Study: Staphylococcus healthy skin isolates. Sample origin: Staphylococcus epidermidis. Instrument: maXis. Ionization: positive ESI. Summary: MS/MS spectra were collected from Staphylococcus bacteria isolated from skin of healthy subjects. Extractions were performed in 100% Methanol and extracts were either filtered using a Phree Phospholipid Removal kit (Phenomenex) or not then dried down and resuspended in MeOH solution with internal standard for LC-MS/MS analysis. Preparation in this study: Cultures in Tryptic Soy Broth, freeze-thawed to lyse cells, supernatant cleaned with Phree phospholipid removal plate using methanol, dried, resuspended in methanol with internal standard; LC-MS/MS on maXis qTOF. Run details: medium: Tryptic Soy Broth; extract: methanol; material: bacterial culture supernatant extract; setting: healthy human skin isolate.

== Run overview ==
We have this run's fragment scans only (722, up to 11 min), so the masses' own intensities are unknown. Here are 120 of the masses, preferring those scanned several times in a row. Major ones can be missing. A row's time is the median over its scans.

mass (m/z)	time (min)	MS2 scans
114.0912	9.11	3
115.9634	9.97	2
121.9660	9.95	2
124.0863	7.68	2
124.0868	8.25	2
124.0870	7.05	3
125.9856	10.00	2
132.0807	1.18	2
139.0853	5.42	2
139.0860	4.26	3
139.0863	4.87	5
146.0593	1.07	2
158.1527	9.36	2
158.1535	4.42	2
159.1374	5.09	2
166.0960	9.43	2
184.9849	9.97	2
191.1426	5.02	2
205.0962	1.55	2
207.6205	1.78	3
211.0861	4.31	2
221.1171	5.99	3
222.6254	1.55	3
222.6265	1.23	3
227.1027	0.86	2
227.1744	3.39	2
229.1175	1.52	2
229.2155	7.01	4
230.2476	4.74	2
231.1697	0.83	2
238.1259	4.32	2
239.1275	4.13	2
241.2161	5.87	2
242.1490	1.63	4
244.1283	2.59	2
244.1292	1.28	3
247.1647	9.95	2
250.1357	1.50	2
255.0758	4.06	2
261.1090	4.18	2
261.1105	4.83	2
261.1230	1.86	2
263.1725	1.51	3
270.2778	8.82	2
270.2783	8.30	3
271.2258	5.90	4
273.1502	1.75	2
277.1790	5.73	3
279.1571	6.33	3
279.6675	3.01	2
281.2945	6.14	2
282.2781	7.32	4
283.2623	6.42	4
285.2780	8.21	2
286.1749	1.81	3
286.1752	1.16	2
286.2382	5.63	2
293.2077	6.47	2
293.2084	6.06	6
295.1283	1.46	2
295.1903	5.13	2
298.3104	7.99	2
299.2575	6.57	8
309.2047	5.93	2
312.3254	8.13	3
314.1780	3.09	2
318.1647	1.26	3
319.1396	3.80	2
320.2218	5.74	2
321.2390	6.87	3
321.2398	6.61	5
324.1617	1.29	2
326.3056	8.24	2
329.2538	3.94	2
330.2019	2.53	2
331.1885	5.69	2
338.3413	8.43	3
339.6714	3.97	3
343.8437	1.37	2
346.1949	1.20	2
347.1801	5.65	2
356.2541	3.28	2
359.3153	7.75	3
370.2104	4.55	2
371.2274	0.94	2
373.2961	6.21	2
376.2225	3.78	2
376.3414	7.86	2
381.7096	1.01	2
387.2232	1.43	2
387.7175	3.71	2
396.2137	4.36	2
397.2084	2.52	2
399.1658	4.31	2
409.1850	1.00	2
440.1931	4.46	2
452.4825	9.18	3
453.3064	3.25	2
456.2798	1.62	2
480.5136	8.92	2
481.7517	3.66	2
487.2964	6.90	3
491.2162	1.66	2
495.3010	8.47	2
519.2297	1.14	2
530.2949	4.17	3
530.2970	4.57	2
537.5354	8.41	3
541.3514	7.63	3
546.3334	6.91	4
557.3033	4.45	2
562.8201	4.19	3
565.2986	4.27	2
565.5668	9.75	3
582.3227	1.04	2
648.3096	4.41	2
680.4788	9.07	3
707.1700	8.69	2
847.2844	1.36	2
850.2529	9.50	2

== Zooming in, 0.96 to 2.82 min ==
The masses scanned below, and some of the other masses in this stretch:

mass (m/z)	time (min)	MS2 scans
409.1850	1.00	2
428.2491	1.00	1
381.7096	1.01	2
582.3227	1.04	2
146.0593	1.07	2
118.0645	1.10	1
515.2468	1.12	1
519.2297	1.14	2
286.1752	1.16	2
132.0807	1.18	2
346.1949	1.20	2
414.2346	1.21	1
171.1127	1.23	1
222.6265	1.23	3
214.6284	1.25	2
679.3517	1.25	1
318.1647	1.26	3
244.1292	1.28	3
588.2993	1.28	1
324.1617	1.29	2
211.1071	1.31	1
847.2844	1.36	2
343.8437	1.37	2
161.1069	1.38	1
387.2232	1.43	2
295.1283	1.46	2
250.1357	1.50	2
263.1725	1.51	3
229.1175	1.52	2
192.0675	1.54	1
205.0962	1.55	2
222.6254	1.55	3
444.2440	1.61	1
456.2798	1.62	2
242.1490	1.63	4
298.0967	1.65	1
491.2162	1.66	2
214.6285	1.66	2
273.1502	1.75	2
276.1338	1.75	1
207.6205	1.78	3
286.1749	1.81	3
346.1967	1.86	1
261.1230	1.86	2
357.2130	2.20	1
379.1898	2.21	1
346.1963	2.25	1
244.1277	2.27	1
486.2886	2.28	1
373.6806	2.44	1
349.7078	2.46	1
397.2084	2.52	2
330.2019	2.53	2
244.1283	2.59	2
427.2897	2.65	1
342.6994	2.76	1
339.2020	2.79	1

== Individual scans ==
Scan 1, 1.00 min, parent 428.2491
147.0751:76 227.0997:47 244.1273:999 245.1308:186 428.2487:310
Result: C19H34N5O6+; most likely C19H33N5O6 as [M+H]+. No structure assigned.
Annotated peaks: 147.0751 C5H11N2O3+ | 428.2487 precursor
Structure candidates for C19H33N5O6 [M+H]+, most likely first: CCC(C)C(NC(=O)C(C)N)C(=O)N1CCCC1C(=O)NC(CCC(N)=O)C(=O)O (in silico) 14% | CC(C)CC(NC(=O)C(C)N)C(=O)N1CCCC1C(=O)NC(CCC(N)=O)C(=O)O (in silico) 9% | not listed 77%

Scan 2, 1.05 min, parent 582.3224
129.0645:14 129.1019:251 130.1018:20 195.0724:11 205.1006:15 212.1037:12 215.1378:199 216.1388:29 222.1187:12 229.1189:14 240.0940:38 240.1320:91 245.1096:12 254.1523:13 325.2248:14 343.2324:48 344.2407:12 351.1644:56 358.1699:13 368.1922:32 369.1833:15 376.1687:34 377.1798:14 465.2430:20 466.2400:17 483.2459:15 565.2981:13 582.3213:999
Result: C26H44N7O8+; most likely C26H43N7O8 as [M+H]+. No structure assigned.
Annotated peaks: 129.1019 C6H13N2O+ | 195.0724 C4H11N4O5+ | 205.1006 C16H13+ | 212.1037 C9H14N3O3+ | 215.1378 C10H19N2O3+ | 222.1187 C6H16N5O4+ | 240.0940 C5H14N5O6+ | 483.2459 C22H35N4O8+ (C4H9N3 lost) | 565.2981 C26H41N6O8+ (NH3 lost) | 582.3213 precursor

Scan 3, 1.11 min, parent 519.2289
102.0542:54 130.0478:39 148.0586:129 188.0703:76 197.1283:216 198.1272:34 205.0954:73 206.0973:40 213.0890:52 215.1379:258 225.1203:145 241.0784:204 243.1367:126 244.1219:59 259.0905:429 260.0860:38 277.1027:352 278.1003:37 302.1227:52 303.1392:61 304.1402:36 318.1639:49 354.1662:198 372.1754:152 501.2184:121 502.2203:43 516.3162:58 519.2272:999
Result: C21H35N4O11+; most likely C21H34N4O11 as [M+H]+. No structure assigned. Class: Polypeptides.
Annotated peaks: 102.0542 C4H8NO2+ | 188.0703 C11H10NO2+ | 197.1283 C10H17N2O2+ | 198.1272 C14H16N+ | 205.0954 C11H13N2O2+ | 206.0973 C15H12N+ | 215.1379 C10H19N2O3+ | 225.1203 C6H17N4O5+ | 243.1367 C16H19O2+ | 260.0860 C9H14N3O6+ | 277.1027 C10H17N2O7+ | 302.1227 C13H20NO7+ | 303.1392 C9H23N2O9+ | 304.1402 C13H22NO7+ | 318.1639 C13H24N3O6+ | 354.1662 C16H24N3O6+ | 372.1754 C16H26N3O7+ | 501.2184 C21H33N4O10+ (H2O lost) | 519.2272 precursor

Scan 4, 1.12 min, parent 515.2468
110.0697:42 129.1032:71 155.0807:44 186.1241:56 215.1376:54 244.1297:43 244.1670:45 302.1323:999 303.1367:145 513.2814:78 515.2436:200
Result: C21H35N6O9+; most likely C21H34N6O9 as [M+H]+. No structure assigned.
Annotated peaks: 110.0697 C5H8N3+ | 129.1032 C6H13N2O+ | 155.0807 C7H11N2O2+ | 186.1241 C8H16N3O2+ | 215.1376 C10H19N2O3+ | 244.1297 C10H18N3O4+ | 515.2436 precursor
Structure candidates for C21H34N6O9 [M+H]+, most likely first: CC(C)C(NC(=O)C(N)CC(N)=O)C(=O)N1CCCC1C(=O)NCC(=O)NC(CCC(=O)O)C(=O)O (in silico) 13% | not listed 87%

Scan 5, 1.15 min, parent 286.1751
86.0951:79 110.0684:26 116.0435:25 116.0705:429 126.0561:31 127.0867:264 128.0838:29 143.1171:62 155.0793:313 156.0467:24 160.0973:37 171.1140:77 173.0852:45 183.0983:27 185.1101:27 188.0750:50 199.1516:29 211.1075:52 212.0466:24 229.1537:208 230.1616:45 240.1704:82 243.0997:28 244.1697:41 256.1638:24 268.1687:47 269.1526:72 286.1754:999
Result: C13H24N3O4+; most likely C13H23N3O4 as [M+H]+. No structure assigned.
Annotated peaks: 86.0951 C5H12N+ | 116.0435 C3H6N3O2+ | 116.0705 C5H10NO2+ | 126.0561 C6H8NO2+ | 127.0867 C6H11N2O+ | 143.1171 C7H15N2O+ | 160.0973 C7H14NO3+ | 171.1140 C8H15N2O2+ | 211.1075 C10H15N2O3+ (C3H9NO lost) | 229.1537 C11H21N2O3+ (C2H3NO lost) | 240.1704 C12H22N3O2+ (CH2O2 lost) | 256.1638 C12H22N3O3+ (CH2O lost) | 286.1754 precursor
Structure candidates for C13H23N3O4 [M+H]+, most likely first: Gly-Pro-Ile, CCC(C)C(NC(=O)C1CCCN1C(=O)CN)C(=O)O 20% | Gly-Pro-Leu, CC(C)CC(NC(=O)C1CCCN1C(=O)CN)C(=O)O 17% | not listed 63%

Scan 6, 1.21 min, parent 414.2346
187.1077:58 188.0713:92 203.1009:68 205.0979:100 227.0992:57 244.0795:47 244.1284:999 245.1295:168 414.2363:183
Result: C18H32N5O6+; most likely C18H31N5O6 as [M+H]+. No structure assigned. Class: Polypeptides.
Annotated peaks: 187.1077 C8H15N2O3+ | 188.0713 C11H10NO2+ | 205.0979 C11H13N2O2+ | 227.0992 C5H15N4O6+ | 244.0795 C10H14NO6+ | 244.1284 C10H18N3O4+ | 414.2363 precursor
Structure candidates for C18H31N5O6 [M+H]+, most likely first: CC(N)C(=O)NC(C(=O)N1CCCC1C(=O)NC(CCC(N)=O)C(=O)O)C(C)C (in silico) 6% | CCC(C)C(NC(=O)CN)C(=O)N1CCCC1C(=O)NC(CCC(N)=O)C(=O)O (in silico) 6% | CC(C)CC(NC(=O)CN)C(=O)N1CCCC1C(=O)NC(CCC(N)=O)C(=O)O (in silico) 4% | not listed 84%

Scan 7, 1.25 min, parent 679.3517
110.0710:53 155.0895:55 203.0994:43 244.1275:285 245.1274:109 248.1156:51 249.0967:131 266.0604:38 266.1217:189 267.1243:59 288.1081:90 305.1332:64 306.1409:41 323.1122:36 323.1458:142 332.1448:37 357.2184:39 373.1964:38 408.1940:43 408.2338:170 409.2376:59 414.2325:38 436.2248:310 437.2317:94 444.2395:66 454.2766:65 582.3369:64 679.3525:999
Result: C29H47N10O9+; most likely C29H46N10O9 as [M+H]+. No structure assigned.
Annotated peaks: 110.0710 C5H8N3+ | 582.3369 C25H44N9O7+ (C4H3NO2 lost) | 679.3525 precursor
Structure candidates for C29H46N10O9 [M+H]+, most likely first: CC(C)CC(NC(=O)CNC(=O)C(CCC(N)=O)NC(=O)C(N)Cc1cnc[nH]1)C(=O)N1CCCC1C(=O)NC(CCC(N)=O)C(=O)O 46% | CCC(C)C(NC(=O)CNC(=O)C(CCC(N)=O)NC(=O)C(N)Cc1cnc[nH]1)C(=O)N1CCCC1C(=O)NC(CCC(N)=O)C(=O)O (in silico) 5% | not listed 49%

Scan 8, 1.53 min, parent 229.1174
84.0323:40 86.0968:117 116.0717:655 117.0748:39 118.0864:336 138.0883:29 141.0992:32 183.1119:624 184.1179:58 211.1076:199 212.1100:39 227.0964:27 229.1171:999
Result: The ion is C10H17N2O4+. Class: Carboxylic acids and derivatives. Possibly formed in the source.
Annotated peaks: 86.0968 C5H12N+ | 116.0717 C5H10NO2+ | 118.0864 C5H12NO2+ | 183.1119 C9H15N2O2+ (CH2O2 lost) | 211.1076 C10H15N2O3+ (H2O lost) | 229.1171 precursor

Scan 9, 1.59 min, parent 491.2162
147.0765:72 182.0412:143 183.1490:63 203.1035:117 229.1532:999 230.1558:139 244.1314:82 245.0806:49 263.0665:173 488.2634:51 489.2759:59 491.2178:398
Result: C20H35N4O8S+; most likely C20H34N4O8S as [M+H]+. No structure assigned.
Annotated peaks: 147.0765 C5H11N2O3+ | 182.0412 C3H8N3O6+ | 183.1490 C10H19N2O+ | 203.1035 C8H15N2O4+ | 229.1532 C11H21N2O3+ | 491.2178 precursor
Structure candidates for C20H34N4O8S [M+H]+, most likely first: CC(C)CC(NC(=O)C1CCCN1C(=O)C(CC(=O)O)NC(=O)C(N)CCS(C)=O)C(=O)O (in silico) 6% | CCC(C)C(NC(=O)C1CCCN1C(=O)C(CCS(C)=O)NC(=O)C(N)CC(=O)O)C(=O)O (in silico) 5% | not listed 89%

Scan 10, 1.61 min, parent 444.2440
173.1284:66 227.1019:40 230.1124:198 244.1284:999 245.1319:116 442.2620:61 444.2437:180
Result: C19H34N5O7+; most likely C19H33N5O7 as [M+H]+. No structure assigned.
Annotated peaks: 173.1284 C8H17N2O2+ | 227.1019 C10H15N2O4+ | 230.1124 C9H16N3O4+ | 244.1284 C10H18N3O4+ | 444.2437 precursor
Structure candidates for C19H33N5O7 [M+H]+, most likely first: CCC(C)C(NC(=O)C(N)CO)C(=O)N1CCCC1C(=O)NC(CCC(N)=O)C(=O)O (in silico) 13% | CC(C)CC(NC(=O)C(N)CO)C(=O)N1CCCC1C(=O)NC(CCC(N)=O)C(=O)O (in silico) 6% | not listed 81%

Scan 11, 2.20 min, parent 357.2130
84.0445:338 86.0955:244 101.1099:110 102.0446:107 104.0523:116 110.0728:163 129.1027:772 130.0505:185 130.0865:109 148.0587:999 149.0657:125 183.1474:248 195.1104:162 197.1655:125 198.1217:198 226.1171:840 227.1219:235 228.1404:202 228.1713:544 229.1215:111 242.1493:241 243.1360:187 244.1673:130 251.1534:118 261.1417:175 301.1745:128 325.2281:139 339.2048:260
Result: C16H29N4O5+; most likely C16H28N4O5 as [M+H]+. No structure assigned. This scan alone may not settle the call.
Annotated peaks: 84.0445 C4H6NO+ | 86.0955 C5H12N+ | 129.1027 C6H13N2O+ | 130.0505 C5H8NO3+ | 130.0865 C6H12NO2+ | 183.1474 C10H19N2O+ | 197.1655 C11H21N2O+ | 198.1217 C9H16N3O2+ | 226.1171 C10H16N3O3+ | 228.1404 C15H18NO+ | 228.1713 C11H22N3O2+ | 242.1493 C11H20N3O3+ | 261.1417 C11H21N2O5+ (C5H8N2 lost) | 301.1745 C14H25N2O5+ (C2H4N2 lost) | 339.2048 C16H27N4O4+ (H2O lost)
Structure candidates for C16H28N4O5 [M+H]+, most likely first: Pro-Gln-Ile, CCC(C)C(NC(=O)C(CCC(N)=O)NC(=O)C1CCCN1)C(=O)O 14% | not listed 86%

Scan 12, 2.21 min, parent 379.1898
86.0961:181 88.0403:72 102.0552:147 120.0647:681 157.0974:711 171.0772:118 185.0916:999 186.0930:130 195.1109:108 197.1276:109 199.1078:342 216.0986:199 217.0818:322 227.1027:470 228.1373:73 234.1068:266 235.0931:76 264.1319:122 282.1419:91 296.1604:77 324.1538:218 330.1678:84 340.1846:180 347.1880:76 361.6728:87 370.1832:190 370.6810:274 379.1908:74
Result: Best ion formula, uncertain: C16H28N4NaO5+. Another ion of the same compound would help confirm this.
Annotated peaks: 86.0961 C5H12N+ | 88.0403 C3H6NO2+ | 102.0552 C4H8NO2+ | 120.0647 C4H10NO3+ | 235.0931 C11H16NaO4+ | 379.1908 precursor

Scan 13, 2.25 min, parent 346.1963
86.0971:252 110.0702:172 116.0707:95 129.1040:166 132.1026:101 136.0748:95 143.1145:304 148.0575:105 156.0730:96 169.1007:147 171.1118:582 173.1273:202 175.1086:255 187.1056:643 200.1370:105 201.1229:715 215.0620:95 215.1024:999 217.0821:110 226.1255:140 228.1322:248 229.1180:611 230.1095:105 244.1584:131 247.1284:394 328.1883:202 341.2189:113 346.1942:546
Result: C15H28N3O6+; most likely C15H27N3O6 as [M+H]+. No structure assigned.
Annotated peaks: 86.0971 C5H12N+ | 110.0702 C5H8N3+ | 116.0707 C5H10NO2+ | 129.1040 C6H13N2O+ | 132.1026 C6H14NO2+ | 136.0748 C8H10NO+ | 169.1007 C13H13+ | 171.1118 C8H15N2O2+ | 173.1273 C8H17N2O2+ | 175.1086 C7H15N2O3+ | 187.1056 C8H15N2O3+ | 200.1370 C9H18N3O2+ | 201.1229 C9H17N2O3+ | 215.1024 C9H15N2O4+ | 217.0821 C8H13N2O5+ | 226.1255 C8H20NO6+ | 228.1322 C10H18N3O3+ | 229.1180 C10H17N2O4+ | 247.1284 C10H19N2O5+ (C5H9NO lost) | 328.1883 C15H26N3O5+ (H2O lost) | 346.1942 precursor
Structure candidates for C15H27N3O6 [M+H]+, most likely first: Val-Asp-Leu, CC(C)CC(NC(=O)C(CC(=O)O)NC(=O)C(N)C(C)C)C(=O)O 7% | Leu-Asp-Val, CC(C)CC(N)C(=O)NC(CC(=O)O)C(=O)NC(C(=O)O)C(C)C 6% | Val-Asp-Ile, CCC(C)C(NC(=O)C(CC(=O)O)NC(=O)C(N)C(C)C)C(=O)O 5% | not listed 82%

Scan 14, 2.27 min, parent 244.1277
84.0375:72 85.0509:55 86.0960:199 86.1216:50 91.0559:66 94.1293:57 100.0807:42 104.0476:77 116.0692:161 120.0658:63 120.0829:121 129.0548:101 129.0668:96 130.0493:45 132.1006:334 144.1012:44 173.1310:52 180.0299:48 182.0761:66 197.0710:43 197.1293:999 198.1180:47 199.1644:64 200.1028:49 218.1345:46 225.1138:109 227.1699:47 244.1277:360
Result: Best ion formula, uncertain: C10H18N3O4+. This scan alone may not settle the call.

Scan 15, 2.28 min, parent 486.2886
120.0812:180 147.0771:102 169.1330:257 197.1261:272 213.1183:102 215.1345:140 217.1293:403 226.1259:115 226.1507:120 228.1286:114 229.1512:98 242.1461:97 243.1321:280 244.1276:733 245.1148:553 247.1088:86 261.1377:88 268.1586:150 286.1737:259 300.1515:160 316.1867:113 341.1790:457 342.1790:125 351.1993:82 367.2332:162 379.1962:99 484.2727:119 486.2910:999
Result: Best ion formula, uncertain: C22H40N5O7+. This scan alone may not settle the call.
Annotated peaks: 120.0812 C8H10N+ | 147.0771 C5H11N2O3+ | 169.1330 C9H17N2O+ | 213.1183 C5H17N4O5+ | 217.1293 C8H17N4O3+ | 226.1259 C8H20NO6+ | 226.1507 C6H20N5O4+ | 228.1286 C5H18N5O5+ | 242.1461 C6H20N5O5+ | 261.1377 C18H17N2+ | 268.1586 C8H22N5O5+ | 341.1790 C15H25N4O5+ | 367.2332 C18H31N4O4+ | 486.2910 precursor

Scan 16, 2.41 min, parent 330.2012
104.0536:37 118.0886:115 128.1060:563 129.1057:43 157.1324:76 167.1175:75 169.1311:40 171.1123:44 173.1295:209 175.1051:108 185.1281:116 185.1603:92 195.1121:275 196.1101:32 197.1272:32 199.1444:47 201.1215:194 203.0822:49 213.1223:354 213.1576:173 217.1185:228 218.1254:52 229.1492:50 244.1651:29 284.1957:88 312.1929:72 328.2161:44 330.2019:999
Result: Best ion formula, uncertain: C15H28N3O5+.
Annotated peaks: 128.1060 C7H14NO+ | 157.1324 C8H17N2O+ | 167.1175 C9H15N2O+ | 171.1123 C8H15N2O2+ | 173.1295 C8H17N2O2+ | 185.1281 C9H17N2O2+ | 195.1121 C10H15N2O2+ | 197.1272 C10H17N2O2+ | 199.1444 C10H19N2O2+ | 201.1215 C9H17N2O3+ | 213.1223 C10H17N2O3+ | 213.1576 C11H21N2O2+ | 217.1185 C9H17N2O4+ | 244.1651 C11H22N3O3+ (C4H6O2 lost) | 284.1957 C14H26N3O3+ (CH2O2 lost) | 312.1929 C15H26N3O4+ (H2O lost) | 330.2019 precursor

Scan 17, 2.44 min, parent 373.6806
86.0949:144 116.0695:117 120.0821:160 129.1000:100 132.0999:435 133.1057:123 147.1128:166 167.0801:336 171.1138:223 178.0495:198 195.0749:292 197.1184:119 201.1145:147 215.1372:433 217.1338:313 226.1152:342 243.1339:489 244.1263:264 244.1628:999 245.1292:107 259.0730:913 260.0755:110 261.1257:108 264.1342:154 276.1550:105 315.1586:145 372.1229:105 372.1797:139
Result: Low-mass fragments fit 116.0695 C5H10NO2+, 86.0949 C5H12N+. No formula scored well. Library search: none.

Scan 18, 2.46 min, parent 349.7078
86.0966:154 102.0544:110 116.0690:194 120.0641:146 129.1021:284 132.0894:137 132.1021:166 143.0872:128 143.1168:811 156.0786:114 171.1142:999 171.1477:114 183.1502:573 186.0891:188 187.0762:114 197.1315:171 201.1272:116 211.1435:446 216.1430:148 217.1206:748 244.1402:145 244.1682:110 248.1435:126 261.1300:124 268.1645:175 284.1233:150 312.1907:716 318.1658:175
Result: Low-mass fragments fit 120.0641 C4H10NO3+, 116.0690 C5H10NO2+, 102.0544 C4H8NO2+, 86.0966 C5H12N+. Often a marker: 86.0966 (leucine or isoleucine immonium); isomers are possible. No formula scored well. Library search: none.

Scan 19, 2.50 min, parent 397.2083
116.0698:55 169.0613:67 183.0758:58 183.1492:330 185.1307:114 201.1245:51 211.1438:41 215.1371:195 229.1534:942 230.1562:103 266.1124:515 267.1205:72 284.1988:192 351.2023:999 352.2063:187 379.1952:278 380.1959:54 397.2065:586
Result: C18H29N4O6+; most likely C18H28N4O6 as [M+H]+. No structure assigned.
Annotated peaks: 116.0698 C5H10NO2+ | 169.0613 C7H9N2O3+ | 183.0758 C8H11N2O3+ | 183.1492 C10H19N2O+ | 185.1307 C14H17+ | 201.1245 C9H17N2O3+ | 211.1438 C11H19N2O2+ | 215.1371 C10H19N2O3+ | 229.1534 C11H21N2O3+ | 266.1124 C12H16N3O4+ | 351.2023 C17H27N4O4+ (CH2O2 lost) | 379.1952 C18H27N4O5+ (H2O lost) | 397.2065 precursor
Structure candidates for C18H28N4O6 [M+H]+, most likely first: CCC(C)C(NC(=O)C1CCCN1C(=O)CNC(=O)C1CCC(=O)N1)C(=O)O (in silico) 18% | CC(C)CC(NC(=O)C1CCCN1C(=O)CNC(=O)C1CCC(=O)N1)C(=O)O (in silico) 5% | not listed 77%

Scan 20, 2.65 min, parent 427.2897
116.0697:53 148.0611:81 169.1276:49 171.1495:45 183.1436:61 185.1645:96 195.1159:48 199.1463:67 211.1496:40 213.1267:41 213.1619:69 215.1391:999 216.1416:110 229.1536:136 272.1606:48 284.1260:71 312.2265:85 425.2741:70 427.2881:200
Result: C21H39N4O5+; most likely C21H38N4O5 as [M+H]+. No structure assigned.
Annotated peaks: 116.0697 C5H10NO2+ | 148.0611 C5H10NO4+ | 171.1495 C9H19N2O+ | 185.1645 C10H21N2O+ | 195.1159 C15H15+ | 199.1463 C15H19+ | 211.1496 C16H19+ | 213.1267 C15H17O+ | 215.1391 C10H19N2O3+ | 229.1536 C11H21N2O3+ | 272.1606 C12H22N3O4+ | 284.1260 C12H18N3O5+ | 312.2265 C16H30N3O3+ | 427.2881 precursor
Structure candidates for C21H38N4O5 [M+H]+, most likely first: CC(C)CC(NC(=O)C(N)C(C)C)C(=O)N1CCCC1C(=O)NC(C(=O)O)C(C)C 10% | CCC(C)C(NC(=O)C(N)C(C)C)C(=O)N1CCCC1C(=O)NC(C(=O)O)C(C)C (in silico) 5% | not listed 85%

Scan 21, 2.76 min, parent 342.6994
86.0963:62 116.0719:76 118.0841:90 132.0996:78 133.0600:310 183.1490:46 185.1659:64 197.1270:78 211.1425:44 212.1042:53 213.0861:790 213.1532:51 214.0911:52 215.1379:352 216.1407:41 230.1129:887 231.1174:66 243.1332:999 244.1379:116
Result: Low-mass fragments fit 116.0719 C5H10NO2+, 86.0963 C5H12N+. No formula scored well. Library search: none.

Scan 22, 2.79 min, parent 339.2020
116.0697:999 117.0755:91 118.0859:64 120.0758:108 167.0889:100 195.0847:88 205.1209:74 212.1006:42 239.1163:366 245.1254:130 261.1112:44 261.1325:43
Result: Best ion formula, uncertain: C16H27N4O4+.
Annotated peaks: 116.0697 C5H10NO2+ | 118.0859 C5H12NO2+ | 120.0758 C3H10N3O2+ | 205.1209 C13H17O2+ | 212.1006 C9H14N3O3+ | 261.1325 C13H17N4O2+

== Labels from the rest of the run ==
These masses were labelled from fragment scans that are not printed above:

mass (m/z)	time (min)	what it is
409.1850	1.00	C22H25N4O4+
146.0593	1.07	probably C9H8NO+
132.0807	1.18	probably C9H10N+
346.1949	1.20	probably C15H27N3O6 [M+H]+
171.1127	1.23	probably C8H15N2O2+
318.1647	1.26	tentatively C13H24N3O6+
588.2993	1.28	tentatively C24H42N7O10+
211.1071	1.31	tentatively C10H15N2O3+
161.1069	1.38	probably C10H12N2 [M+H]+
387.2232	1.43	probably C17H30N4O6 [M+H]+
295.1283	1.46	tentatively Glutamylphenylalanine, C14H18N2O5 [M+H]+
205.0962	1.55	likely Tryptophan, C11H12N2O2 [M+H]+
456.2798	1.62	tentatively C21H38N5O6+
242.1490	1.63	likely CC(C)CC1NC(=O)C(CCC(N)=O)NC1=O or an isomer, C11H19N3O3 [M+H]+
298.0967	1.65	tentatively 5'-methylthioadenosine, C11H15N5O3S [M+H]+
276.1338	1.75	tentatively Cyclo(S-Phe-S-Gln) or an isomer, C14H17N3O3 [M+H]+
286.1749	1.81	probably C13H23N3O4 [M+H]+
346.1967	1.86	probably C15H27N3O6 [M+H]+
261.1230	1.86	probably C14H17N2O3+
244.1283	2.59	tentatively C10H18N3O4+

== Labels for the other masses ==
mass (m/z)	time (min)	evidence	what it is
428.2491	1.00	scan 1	probably C19H33N5O6 [M+H]+
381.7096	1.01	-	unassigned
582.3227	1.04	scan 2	probably C26H43N7O8 [M+H]+
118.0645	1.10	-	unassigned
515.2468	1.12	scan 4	probably C21H34N6O9 [M+H]+
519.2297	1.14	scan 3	probably C21H34N4O11 [M+H]+
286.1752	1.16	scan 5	probably C13H23N3O4 [M+H]+
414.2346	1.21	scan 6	probably C18H31N5O6 [M+H]+
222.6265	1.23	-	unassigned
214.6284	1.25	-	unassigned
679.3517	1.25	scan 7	probably C29H46N10O9 [M+H]+
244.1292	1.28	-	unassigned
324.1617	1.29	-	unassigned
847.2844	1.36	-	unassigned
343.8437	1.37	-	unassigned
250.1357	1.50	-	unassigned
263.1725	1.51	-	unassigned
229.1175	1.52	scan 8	C10H17N2O4+
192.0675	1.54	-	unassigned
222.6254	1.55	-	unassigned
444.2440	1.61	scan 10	probably C19H33N5O7 [M+H]+
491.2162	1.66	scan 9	probably C20H34N4O8S [M+H]+
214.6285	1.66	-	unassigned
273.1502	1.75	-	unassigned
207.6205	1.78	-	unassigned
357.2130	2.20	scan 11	probably C16H28N4O5 [M+H]+
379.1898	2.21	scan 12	tentatively C16H28N4NaO5+
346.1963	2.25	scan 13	probably C15H27N3O6 [M+H]+
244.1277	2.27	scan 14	tentatively C10H18N3O4+
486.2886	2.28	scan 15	tentatively C22H40N5O7+
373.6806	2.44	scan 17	unassigned
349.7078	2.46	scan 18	unassigned
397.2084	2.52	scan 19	probably C18H28N4O6 [M+H]+
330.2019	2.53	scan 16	tentatively C15H28N3O5+
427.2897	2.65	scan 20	probably C21H38N4O5 [M+H]+
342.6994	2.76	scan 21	unassigned
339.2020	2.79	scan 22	tentatively C16H27N4O4+